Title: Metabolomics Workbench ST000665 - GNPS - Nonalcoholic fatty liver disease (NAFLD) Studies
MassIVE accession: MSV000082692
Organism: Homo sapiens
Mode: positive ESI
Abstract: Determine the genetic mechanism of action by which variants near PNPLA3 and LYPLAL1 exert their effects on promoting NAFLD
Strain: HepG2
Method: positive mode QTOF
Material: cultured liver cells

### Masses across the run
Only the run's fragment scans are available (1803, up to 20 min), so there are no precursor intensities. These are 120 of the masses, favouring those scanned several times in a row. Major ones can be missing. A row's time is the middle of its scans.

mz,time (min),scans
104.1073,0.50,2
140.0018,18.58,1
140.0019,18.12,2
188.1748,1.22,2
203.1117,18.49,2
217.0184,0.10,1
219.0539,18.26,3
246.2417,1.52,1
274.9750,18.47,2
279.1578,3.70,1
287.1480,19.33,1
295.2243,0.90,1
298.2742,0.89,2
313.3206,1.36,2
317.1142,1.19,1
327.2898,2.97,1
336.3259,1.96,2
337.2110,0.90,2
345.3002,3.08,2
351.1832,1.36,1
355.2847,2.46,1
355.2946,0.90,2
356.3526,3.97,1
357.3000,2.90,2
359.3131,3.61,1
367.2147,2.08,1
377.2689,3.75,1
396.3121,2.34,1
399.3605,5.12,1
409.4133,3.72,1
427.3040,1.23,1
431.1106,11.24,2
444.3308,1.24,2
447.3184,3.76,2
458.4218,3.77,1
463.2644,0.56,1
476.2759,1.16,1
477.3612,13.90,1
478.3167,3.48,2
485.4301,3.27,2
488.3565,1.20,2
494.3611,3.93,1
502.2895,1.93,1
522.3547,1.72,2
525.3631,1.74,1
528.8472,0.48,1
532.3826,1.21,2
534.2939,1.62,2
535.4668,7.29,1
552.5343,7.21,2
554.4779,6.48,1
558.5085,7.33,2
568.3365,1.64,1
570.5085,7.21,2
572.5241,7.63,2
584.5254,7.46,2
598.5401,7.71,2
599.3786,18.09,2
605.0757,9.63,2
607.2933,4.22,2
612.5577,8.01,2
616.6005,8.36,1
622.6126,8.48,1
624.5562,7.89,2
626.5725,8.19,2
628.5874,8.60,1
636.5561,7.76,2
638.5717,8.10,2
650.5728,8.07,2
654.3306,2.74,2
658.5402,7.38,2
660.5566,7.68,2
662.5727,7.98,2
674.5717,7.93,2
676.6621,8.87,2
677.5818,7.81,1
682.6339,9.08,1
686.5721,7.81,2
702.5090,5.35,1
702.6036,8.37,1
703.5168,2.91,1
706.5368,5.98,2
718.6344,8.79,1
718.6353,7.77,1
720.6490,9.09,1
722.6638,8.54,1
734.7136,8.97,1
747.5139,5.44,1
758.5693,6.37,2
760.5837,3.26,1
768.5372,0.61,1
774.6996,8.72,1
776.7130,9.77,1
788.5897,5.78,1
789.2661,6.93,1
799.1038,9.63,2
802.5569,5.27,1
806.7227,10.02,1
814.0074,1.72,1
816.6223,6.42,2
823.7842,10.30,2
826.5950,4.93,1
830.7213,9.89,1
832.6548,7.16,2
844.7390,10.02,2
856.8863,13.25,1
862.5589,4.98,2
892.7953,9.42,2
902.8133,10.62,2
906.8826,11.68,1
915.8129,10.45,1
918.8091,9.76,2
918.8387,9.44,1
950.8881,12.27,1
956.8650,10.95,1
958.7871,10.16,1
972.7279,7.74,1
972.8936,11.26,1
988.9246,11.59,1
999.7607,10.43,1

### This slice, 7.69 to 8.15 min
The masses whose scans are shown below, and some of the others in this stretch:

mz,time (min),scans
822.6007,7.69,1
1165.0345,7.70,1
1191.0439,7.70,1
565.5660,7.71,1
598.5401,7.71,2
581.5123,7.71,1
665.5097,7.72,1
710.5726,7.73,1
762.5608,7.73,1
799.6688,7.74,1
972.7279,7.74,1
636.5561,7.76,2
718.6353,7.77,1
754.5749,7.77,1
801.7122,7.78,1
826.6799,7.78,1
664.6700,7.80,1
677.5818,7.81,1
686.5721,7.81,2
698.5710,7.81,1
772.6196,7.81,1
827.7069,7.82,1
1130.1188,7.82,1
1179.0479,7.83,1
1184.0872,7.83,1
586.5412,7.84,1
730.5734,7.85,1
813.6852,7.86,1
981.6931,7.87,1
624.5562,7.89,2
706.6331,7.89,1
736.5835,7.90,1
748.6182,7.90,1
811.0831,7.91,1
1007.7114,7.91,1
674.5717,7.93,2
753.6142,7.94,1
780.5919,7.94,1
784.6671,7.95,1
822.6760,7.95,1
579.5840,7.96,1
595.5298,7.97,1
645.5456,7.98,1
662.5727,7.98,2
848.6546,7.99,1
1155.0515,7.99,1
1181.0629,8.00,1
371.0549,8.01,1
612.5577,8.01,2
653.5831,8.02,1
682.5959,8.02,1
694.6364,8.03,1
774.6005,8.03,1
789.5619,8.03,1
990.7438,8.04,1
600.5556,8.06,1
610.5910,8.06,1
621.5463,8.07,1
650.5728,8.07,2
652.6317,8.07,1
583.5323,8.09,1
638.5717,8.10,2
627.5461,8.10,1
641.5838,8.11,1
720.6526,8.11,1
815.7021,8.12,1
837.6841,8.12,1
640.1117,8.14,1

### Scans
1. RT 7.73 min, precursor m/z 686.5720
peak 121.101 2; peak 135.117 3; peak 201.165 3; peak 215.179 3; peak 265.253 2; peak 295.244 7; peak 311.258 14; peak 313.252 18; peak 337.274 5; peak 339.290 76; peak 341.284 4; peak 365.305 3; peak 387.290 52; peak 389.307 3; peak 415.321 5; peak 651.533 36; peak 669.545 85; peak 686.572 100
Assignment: Level 3: DG 18:1_22:5 | C43H72O5 | [M+NH4]+.
Peaks: 295.244: C22H31+; 311.258: C19H35O3+; 313.252: C22H33O+; 337.274: C21H37O3+; 339.290: C21H39O3+; 341.284: C24H37O+; 387.290: C25H39O3+; 415.321: C27H43O3+; 651.533: C43H71O4+; 669.545: C43H73O5+; 686.572: precursor

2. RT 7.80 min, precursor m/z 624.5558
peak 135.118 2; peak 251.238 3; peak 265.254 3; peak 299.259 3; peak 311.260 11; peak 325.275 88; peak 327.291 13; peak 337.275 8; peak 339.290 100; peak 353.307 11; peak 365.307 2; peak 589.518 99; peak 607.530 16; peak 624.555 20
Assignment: diacylglycerol; DG 17:1_18:1; C38H70O5; [M+NH4]+. Chain lengths come from the fragments; sn-positions and double-bond positions are open.
Peaks: 311.260: C19H35O3+; 325.275: C20H37O3+; 327.291: C20H39O3+; 337.275: C21H37O3+; 339.290: C21H39O3+; 353.307: C22H41O3+; 589.518: C38H69O4+; 607.530: C38H71O5+; 624.555: precursor

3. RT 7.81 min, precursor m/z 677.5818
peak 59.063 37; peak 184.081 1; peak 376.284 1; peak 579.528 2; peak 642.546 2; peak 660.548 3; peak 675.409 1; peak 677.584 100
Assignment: Tentative composition C41H77N2O5+. This ion alone may not settle the call.

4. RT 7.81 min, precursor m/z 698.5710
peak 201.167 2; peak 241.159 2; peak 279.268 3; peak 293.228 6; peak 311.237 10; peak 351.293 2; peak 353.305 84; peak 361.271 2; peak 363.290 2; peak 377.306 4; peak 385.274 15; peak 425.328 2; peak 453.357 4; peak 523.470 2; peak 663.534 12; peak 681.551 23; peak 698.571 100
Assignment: [M+NH4]+ of DG 19:1_22:6, C44H72O5 (rule-based lipid annotation).
Peaks: 293.228: C22H29+; 311.237: C22H31O+; 353.305: C22H41O3+; 377.306: C24H41O3+; 385.274: C25H37O3+; 453.357: C27H49O5+; 663.534: C44H71O4+; 681.551: C44H73O5+; 698.571: precursor

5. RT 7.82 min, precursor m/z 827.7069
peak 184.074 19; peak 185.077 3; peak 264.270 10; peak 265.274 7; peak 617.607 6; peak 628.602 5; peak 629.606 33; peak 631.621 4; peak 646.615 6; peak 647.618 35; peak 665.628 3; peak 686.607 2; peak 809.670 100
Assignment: Tentative composition C48H95N2O8+. This ion alone may not settle the call. Estimated probability 0.83.
Peaks: 264.270: C18H34N+; 617.607: C45H77+; 629.606: C39H81O5+; 631.621: C46H79+; 646.615: C42H80NO3+; 647.618: C46H79O+; 809.670: C48H91NO8+•

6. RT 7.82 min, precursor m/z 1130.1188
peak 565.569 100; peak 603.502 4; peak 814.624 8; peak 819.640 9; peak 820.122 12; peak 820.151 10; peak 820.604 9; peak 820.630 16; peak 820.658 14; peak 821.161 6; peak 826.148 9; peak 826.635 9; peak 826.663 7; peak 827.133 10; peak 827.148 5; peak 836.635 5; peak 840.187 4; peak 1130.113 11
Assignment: Tentative composition C72H145N4O4+. This ion alone may not settle the call. Much of the strong signal is not assigned to this ion.

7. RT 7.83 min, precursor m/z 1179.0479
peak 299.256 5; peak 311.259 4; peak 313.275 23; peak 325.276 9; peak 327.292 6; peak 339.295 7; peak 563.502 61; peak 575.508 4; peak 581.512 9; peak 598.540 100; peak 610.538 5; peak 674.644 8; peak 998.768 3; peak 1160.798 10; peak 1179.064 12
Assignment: Composition C72H140NO10+; not identified further. This ion alone may not settle the call. Much of the strong signal is not assigned to this ion.

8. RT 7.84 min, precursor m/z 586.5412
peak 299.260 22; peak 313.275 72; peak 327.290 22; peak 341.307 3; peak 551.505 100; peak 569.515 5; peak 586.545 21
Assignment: diacylglycerol; DG 16:0_16:0; C35H68O5; [M+NH4]+. Branching and the place of the chain on the backbone are not determined.
Peaks: 299.260: C18H35O3+; 313.275: C19H37O3+; 327.290: C20H39O3+; 551.505: C35H67O4+; 569.515: C35H69O5+; 586.545: precursor

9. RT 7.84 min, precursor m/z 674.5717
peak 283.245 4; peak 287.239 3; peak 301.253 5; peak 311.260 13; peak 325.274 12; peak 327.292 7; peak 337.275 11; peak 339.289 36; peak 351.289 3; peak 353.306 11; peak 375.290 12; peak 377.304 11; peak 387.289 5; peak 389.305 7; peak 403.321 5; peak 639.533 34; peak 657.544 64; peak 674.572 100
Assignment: Level 3: DG 39:5 | C42H72O5 | [M+NH4]+.
Peaks: 287.239: C20H31O+; 301.253: C21H33O+; 311.260: C19H35O3+; 325.274: C20H37O3+; 337.275: C21H37O3+; 339.289: C21H39O3+; 351.289: C22H39O3+; 353.306: C22H41O3+; 375.290: C24H39O3+; 377.304: C24H41O3+; 387.289: C25H39O3+; 389.305: C25H41O3+; 403.321: C26H43O3+; 639.533: C42H71O4+; 657.544: C42H73O5+; 674.572: precursor

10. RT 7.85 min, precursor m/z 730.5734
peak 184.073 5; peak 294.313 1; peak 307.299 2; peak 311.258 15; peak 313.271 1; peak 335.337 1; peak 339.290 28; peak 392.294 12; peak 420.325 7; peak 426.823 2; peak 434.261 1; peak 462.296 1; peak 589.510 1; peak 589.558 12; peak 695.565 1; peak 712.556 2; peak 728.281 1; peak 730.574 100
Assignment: Composition C41H81NO7P+; not identified further. Estimated probability 1.00. Likely class: Glycerophospholipids.
Peaks: 184.073: C5H15NO4P+; 307.299: C21H39O+; 311.258: C19H35O3+; 339.290: C21H39O3+; 420.325: C22H47NO4P+; 462.296: C23H45NO6P+; 589.558: C39H73O3+; 730.574: precursor

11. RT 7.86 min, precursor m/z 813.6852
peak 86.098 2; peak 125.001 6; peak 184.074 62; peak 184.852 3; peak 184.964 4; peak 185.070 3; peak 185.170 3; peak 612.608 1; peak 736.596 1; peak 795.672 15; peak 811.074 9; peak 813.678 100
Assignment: Fragments are those of a sphingomyelin. Mass fits SM 42:2;O2, C47H93N2O6P, as [M+H]+.
Peaks: 125.001: C2H6O4P+; 184.074: C5H15NO4P+; 185.070: C11H9N2O+; 795.672: C47H92N2O5P+; 813.678: precursor

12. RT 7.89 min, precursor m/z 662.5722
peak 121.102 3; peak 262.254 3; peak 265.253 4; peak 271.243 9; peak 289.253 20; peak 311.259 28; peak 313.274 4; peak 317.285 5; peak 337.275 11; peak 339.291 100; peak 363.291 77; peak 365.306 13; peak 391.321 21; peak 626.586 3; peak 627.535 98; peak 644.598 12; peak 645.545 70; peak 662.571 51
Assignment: The fragments point to diacylglycerol: DG 18:1_20:3, C41H72O5, [M+NH4]+. Double-bond positions are not determined.
Peaks: 271.243: C20H31+; 289.253: C20H33O+; 311.259: C19H35O3+; 317.285: C22H37O+; 337.275: C21H37O3+; 339.291: C21H39O3+; 363.291: C23H39O3+; 365.306: C23H41O3+; 391.321: C25H43O3+; 627.535: C41H71O4+; 645.545: C41H73O5+; 662.571: precursor

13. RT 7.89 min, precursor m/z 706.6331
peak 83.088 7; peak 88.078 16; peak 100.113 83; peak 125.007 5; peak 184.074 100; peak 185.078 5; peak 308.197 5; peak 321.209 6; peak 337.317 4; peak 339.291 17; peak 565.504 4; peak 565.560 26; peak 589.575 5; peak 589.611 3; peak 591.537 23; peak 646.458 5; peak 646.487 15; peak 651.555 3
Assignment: Candidate ion formulas, none certain: C44H84NO5+, score 0.72. If C44H84NO5+: peaks explained: 591.537 C38H71O4+, 589.575 C43H73+, 565.560 C37H73O3+, 339.291 C21H39O3+.

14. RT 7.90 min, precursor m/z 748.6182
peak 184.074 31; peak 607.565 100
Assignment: Ion C42H87NO7P+, likely [M+H]+ of C42H86NO7P; structure open. This scan alone may not settle the call. Estimated probability 0.75.
Peaks: 184.074: C5H15NO4P+; 607.565: C39H75O4+

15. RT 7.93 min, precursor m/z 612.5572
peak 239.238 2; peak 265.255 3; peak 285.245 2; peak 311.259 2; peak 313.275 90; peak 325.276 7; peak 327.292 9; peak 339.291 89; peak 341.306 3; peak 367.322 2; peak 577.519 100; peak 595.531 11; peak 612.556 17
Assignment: Fragments are those of a diacylglycerol. Mass fits DG 16:0_18:1, C37H70O5, as [M+NH4]+. Double-bond positions are not determined.
Peaks: 313.275: C19H37O3+; 325.276: C20H37O3+; 327.292: C20H39O3+; 339.291: C21H39O3+; 577.519: C37H69O4+; 595.531: C37H71O5+; 612.556: precursor

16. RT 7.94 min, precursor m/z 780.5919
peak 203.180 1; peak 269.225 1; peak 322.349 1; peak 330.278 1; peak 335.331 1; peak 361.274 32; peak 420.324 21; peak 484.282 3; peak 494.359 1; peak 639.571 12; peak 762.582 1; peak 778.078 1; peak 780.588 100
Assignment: Ion C45H83NO7P+, likely [M+H]+ of C45H82NO7P; structure open. Estimated probability 1.00. Likely class: Glycerophospholipids.
Peaks: 203.180: C15H23+; 322.349: C22H44N+; 335.331: C23H43O+; 361.274: C23H37O3+; 484.282: C25H43NO6P+; 639.571: C43H75O3+; 780.588: precursor

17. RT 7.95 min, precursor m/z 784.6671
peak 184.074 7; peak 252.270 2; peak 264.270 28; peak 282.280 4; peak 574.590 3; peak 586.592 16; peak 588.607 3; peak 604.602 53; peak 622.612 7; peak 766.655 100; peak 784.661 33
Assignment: Ion C46H90NO8+, likely [M+H]+ of C46H89NO8; structure open. Estimated probability 1.00. Likely class: Sphingolipids.
Peaks: 264.270: C18H34N+; 586.592: C40H76NO+; 604.602: C40H78NO2+; 622.612: C40H80NO3+; 766.655: C46H88NO7+; 784.661: precursor

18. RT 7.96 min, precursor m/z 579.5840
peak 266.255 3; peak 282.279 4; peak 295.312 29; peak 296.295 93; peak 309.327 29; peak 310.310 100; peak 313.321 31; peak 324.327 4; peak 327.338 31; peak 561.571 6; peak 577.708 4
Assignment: [M+H]+ of C37H74N2O2; probably N-[2-(heptadecanoylamino)ethyl]octadecanamide, CCCCCCCCCCCCCCCCCC(=O)NCCNC(=O)CCCCCCCCCCCCCCCC or a near isomer. Estimated probability 0.74. Likely class: Fatty Acyls.
Peaks: 282.279: C18H36NO+; 295.312: C19H39N2+; 296.295: C19H38NO+; 309.327: C20H41N2+; 310.310: C20H40NO+; 313.321: C19H41N2O+; 324.327: C21H42NO+; 327.338: C20H43N2O+; 561.571: C37H73N2O+

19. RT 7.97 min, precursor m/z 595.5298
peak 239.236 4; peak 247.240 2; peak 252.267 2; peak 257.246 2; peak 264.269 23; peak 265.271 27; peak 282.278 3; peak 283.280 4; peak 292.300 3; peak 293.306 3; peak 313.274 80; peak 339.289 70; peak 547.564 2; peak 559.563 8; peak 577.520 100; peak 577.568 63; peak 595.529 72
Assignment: Appears at about the same time as scan 15, and together they fit one molecule, C37H70O5, as [M+NH4]+ there and [M+H]+ here. That would make the ion C37H71O5+.
Peaks: 313.274: C19H37O3+; 339.289: C21H39O3+; 577.520: C37H69O4+; 595.529: precursor

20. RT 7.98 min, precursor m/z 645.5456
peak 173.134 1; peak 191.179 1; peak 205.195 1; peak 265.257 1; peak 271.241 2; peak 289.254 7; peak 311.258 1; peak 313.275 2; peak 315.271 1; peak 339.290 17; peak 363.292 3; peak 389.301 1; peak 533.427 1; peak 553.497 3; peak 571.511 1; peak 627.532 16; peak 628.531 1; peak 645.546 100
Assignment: Comes out with scan 12, and the two masses fit one molecule, C41H72O5, as [M+NH4]+ there and [M+H]+ here. The ion is then C41H73O5+.
Peaks: 191.179: C14H23+; 205.195: C15H25+; 271.241: C20H31+; 289.254: C20H33O+; 311.258: C19H35O3+; 313.275: C19H37O3+; 315.271: C22H35O+; 339.290: C21H39O3+; 363.292: C23H39O3+; 553.497: C38H65O2+; 571.511: C38H67O3+; 627.532: C41H71O4+; 645.546: precursor

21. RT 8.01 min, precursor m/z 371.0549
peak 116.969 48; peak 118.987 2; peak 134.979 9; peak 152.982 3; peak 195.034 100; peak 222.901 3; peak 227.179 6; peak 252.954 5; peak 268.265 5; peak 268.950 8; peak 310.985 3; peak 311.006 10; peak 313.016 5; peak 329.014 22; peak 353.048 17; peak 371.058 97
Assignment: Likely metal adduct ion. This scan alone may not settle the call. Estimated probability 0.75.

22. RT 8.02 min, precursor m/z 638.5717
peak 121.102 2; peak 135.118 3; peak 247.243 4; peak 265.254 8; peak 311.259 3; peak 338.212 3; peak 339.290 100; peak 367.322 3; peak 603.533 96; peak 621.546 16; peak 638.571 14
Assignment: DG 18:1_18:1, C39H72O5, [M+NH4]+; diacylglycerol by its class-specific fragments. Double-bond positions are not determined.
Peaks: 265.254: C18H33O+; 339.290: C21H39O3+; 603.533: C39H71O4+; 621.546: C39H73O5+; 638.571: precursor

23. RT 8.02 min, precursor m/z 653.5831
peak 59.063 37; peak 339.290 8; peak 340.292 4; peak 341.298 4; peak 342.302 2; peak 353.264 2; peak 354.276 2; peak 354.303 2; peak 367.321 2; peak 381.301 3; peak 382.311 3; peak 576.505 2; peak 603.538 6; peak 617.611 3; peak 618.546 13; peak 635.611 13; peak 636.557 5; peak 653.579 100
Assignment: Tentative composition C39H77N2O5+. This ion alone may not settle the call.

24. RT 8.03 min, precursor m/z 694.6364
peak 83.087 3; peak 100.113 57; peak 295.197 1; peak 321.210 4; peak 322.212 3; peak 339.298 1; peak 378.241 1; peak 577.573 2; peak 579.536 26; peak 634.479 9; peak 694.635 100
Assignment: Candidate ion formulas, none certain: C43H84NO5+, score 0.51. If C43H84NO5+: assigned product ions: 579.536 C37H71O4+, 83.087 C6H11+.

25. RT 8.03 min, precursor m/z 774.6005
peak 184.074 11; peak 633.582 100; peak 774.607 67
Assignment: Composition C43H85NO8P+; not identified further. Estimated probability 0.96. Likely class: Glycerophospholipids.
Peaks: 184.074: C5H15NO4P+; 633.582: C41H77O4+; 774.607: precursor

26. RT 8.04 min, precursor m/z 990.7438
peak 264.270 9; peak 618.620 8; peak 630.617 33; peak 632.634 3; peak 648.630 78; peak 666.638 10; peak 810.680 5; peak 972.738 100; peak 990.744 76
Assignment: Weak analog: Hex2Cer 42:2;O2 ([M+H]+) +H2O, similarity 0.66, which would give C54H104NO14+. Losses from the precursor: H2O to 972.738.

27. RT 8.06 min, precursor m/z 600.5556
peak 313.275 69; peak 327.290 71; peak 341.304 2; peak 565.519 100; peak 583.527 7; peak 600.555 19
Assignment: Fragments are those of a diacylglycerol. Mass fits DG 16:0_17:0, C36H70O5, as [M+NH4]+.
Peaks: 313.275: C19H37O3+; 327.290: C20H39O3+; 565.519: C36H69O4+; 583.527: C36H71O5+; 600.555: precursor

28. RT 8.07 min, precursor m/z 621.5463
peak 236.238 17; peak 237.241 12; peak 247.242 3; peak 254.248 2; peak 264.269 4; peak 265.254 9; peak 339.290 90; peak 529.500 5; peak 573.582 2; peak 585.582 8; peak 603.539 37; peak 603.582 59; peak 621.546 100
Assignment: Elutes with scan 22, and the two masses fit one molecule, C39H72O5, as [M+NH4]+ there and [M+H]+ here. The ion is then C39H73O5+.
Peaks: 265.254: C18H33O+; 339.290: C21H39O3+; 529.500: C36H65O2+; 603.539: C39H71O4+; 621.546: precursor

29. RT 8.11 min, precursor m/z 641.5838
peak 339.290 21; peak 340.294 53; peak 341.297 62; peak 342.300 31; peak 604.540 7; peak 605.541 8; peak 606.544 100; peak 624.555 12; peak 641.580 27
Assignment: Composition C38H77N2O5+; not identified further. This ion alone may not settle the call. Estimated probability 0.93.
Peaks: 339.290: C21H39O3+; 341.297: C23H37N2+; 606.544: C38H72NO4+; 624.555: C38H74NO5+; 641.580: precursor

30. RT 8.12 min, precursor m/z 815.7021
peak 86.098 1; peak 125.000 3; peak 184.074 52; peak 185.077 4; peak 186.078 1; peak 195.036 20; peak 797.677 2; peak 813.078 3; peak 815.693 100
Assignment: Lipid: SM 42:1;O2 (C47H95N2O6P, [M+H]+). Sum composition; the individual chains are not resolved.
Peaks: 125.000: C2H6O4P+; 184.074: C5H15NO4P+; 815.693: precursor

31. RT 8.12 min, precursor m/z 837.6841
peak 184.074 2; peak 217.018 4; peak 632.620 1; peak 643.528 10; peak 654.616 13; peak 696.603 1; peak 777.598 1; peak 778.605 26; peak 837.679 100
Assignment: Elutes with scan 30, and the two masses fit one molecule, C47H95N2O6P, as [M+H]+ there and [M+Na]+ here. The ion is then C47H95N2NaO6P+.
Peaks: 778.605: C44H86NNaO6P+; 837.679: precursor

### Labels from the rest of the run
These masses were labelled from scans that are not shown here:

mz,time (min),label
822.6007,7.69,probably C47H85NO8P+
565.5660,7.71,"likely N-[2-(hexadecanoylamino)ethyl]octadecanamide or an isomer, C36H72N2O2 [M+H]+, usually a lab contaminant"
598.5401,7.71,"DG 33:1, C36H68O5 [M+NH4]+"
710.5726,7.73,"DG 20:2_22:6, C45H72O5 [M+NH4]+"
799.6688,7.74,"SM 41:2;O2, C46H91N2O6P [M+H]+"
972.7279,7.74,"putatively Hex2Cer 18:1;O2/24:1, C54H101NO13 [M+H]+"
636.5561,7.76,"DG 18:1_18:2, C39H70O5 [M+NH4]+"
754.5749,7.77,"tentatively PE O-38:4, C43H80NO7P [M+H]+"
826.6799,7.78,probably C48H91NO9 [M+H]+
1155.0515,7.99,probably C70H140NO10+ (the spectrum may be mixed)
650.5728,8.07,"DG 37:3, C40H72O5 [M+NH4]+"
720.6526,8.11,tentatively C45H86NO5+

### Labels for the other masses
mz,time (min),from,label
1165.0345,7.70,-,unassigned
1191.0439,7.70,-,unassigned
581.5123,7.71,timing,probably [M+H]+ of the molecule that gives 598.5401 (DG 33:1)
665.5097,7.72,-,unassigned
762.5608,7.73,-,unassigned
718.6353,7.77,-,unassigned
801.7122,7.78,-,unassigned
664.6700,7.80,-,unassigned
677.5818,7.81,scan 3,tentatively C41H77N2O5+
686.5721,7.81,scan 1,"DG 18:1_22:5, C43H72O5 [M+NH4]+"
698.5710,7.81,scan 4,"DG 19:1_22:6, C44H72O5 [M+NH4]+"
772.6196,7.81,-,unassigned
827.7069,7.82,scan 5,tentatively C48H95N2O8+
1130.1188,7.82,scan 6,tentatively C72H145N4O4+ (the spectrum may be mixed)
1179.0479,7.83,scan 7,probably C72H140NO10+ (the spectrum may be mixed)
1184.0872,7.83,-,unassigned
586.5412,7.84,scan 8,"DG 16:0_16:0, C35H68O5 [M+NH4]+"
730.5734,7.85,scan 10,C41H81NO7P+
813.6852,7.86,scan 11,"SM 42:2;O2, C47H93N2O6P [M+H]+"
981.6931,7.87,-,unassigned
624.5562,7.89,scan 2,"DG 17:1_18:1, C38H70O5 [M+NH4]+"
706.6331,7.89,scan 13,unassigned
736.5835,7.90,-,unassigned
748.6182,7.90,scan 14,probably C42H86NO7P [M+H]+
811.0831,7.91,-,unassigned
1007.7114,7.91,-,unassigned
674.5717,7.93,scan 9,"DG 39:5, C42H72O5 [M+NH4]+"
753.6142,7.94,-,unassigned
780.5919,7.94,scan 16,probably C45H82NO7P [M+H]+
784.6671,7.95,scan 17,probably C46H89NO8 [M+H]+
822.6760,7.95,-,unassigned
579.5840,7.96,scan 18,"likely N-[2-(heptadecanoylamino)ethyl]octadecanamide or an isomer, C37H74N2O2 [M+H]+, usually a lab contaminant"
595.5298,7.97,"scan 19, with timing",probably [M+H]+ of the molecule that gives 612.5577 (DG 16:0_18:1)
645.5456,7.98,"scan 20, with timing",probably [M+H]+ of the molecule that gives 662.5727 (DG 18:1_20:3)
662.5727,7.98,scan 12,"DG 18:1_20:3, C41H72O5 [M+NH4]+"
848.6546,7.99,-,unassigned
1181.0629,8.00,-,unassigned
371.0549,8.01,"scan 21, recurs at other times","probably a metal adduct ion (perhaps background, or a peak's tail)"
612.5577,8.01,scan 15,"DG 16:0_18:1, C37H70O5 [M+NH4]+"
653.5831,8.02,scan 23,tentatively C39H77N2O5+
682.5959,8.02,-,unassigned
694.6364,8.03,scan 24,unassigned
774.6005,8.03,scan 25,C43H85NO8P+
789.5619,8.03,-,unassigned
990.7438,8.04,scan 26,unassigned
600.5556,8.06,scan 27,"DG 16:0_17:0, C36H70O5 [M+NH4]+"
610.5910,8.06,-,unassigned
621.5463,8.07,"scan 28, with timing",probably [M+H]+ of the molecule that gives 638.5717 (DG 18:1_18:1)
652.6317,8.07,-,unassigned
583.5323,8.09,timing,probably [M+H]+ of the molecule that gives 600.5556 (DG 16:0_17:0)
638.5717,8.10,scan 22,"DG 18:1_18:1, C39H72O5 [M+NH4]+"
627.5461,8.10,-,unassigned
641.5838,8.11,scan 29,probably C38H77N2O5+
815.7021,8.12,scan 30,"SM 42:1;O2, C47H95N2O6P [M+H]+"
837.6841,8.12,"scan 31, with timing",probably [M+Na]+ of the molecule that gives 815.7021 (SM 42:1;O2)
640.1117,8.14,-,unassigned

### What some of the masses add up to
- At 7.71 min, 2 masses probably come from one molecule, DG 33:1 (C36H68O5): 598.5401 [M+NH4]+ and 581.5123 [M+H]+.
- At 7.98 min, 2 masses probably come from one molecule, DG 18:1_20:3 (C41H72O5): 662.5727 [M+NH4]+ and 645.5456 [M+H]+.
- At 8.01 min, 2 masses probably come from one molecule, DG 16:0_18:1 (C37H70O5): 612.5577 [M+NH4]+ and 595.5298 [M+H]+.
- At 8.06 min, 2 masses probably come from one molecule, DG 16:0_17:0 (C36H70O5): 600.5556 [M+NH4]+ and 583.5323 [M+H]+.
- At 8.10 min, 2 masses probably come from one molecule, DG 18:1_18:1 (C39H72O5): 638.5717 [M+NH4]+ and 621.5463 [M+H]+.
- At 8.12 min, 2 masses probably come from one molecule, SM 42:1;O2 (C47H95N2O6P): 815.7021 [M+H]+ and 837.6841 [M+Na]+.